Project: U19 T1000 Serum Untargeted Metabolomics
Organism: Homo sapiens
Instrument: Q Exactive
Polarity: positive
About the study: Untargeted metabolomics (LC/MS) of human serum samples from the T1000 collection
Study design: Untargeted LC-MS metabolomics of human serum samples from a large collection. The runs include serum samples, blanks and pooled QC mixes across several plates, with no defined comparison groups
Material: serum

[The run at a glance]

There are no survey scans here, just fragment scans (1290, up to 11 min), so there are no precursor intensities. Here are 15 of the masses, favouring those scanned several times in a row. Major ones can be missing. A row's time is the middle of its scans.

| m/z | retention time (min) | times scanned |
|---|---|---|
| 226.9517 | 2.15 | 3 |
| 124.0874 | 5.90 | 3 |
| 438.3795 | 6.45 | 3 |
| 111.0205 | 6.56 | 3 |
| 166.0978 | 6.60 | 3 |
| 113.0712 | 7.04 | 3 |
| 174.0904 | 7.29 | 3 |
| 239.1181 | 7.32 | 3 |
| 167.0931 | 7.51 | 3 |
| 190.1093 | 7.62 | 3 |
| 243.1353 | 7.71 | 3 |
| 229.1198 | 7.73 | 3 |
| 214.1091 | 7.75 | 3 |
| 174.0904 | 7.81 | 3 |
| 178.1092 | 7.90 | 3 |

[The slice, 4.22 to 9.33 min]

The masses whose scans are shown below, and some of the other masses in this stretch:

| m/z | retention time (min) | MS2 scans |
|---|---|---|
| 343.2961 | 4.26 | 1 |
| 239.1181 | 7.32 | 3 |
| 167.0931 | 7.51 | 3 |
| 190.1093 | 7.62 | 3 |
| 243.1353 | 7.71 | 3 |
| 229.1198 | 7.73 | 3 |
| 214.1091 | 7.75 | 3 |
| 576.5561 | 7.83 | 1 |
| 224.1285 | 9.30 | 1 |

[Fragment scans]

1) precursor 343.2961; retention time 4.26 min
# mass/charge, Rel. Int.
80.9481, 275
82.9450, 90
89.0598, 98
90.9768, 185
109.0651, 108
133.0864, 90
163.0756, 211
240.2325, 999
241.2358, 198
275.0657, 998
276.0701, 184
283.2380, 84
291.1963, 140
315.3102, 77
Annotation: Tentative composition C19H39N2O3+. Much of the strong signal is not assigned to this ion.

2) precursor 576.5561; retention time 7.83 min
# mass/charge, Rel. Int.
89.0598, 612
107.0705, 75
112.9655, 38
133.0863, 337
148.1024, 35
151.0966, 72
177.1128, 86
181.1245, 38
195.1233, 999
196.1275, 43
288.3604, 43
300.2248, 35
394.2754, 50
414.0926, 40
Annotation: Tentative composition C34H74NO5+. Estimated probability 0.58.
Ranked candidates for C34H70O5 [M+NH4]+:
  19% CCCCCCCCCCCCCCCCCCCCCCCCCCOCCOCCOCCOCCO (in silico)
  81% something else
Assigned peaks:
  195.1233 = C8H19O5+
  151.0966 = C6H15O4+
  107.0705 = C4H11O3+

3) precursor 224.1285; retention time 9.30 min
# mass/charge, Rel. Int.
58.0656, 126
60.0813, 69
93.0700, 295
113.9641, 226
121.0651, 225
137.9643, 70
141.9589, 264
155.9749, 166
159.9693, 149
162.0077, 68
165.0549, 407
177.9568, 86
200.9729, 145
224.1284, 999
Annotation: The ion is C12H18NO3+.

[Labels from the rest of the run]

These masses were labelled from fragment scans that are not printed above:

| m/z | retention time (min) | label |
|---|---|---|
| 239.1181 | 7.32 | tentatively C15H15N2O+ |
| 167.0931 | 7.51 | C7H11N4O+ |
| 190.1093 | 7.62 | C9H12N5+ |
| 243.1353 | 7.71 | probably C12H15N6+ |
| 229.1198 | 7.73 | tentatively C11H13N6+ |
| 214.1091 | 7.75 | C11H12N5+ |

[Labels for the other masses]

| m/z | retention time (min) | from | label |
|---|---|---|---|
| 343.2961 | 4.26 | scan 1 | tentatively C19H39N2O3+ (the spectrum may be mixed) |
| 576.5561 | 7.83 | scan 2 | tentatively C34H74NO5+ |
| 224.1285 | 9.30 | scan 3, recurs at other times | probably C12H18NO3+ (perhaps background, or a peak's tail) |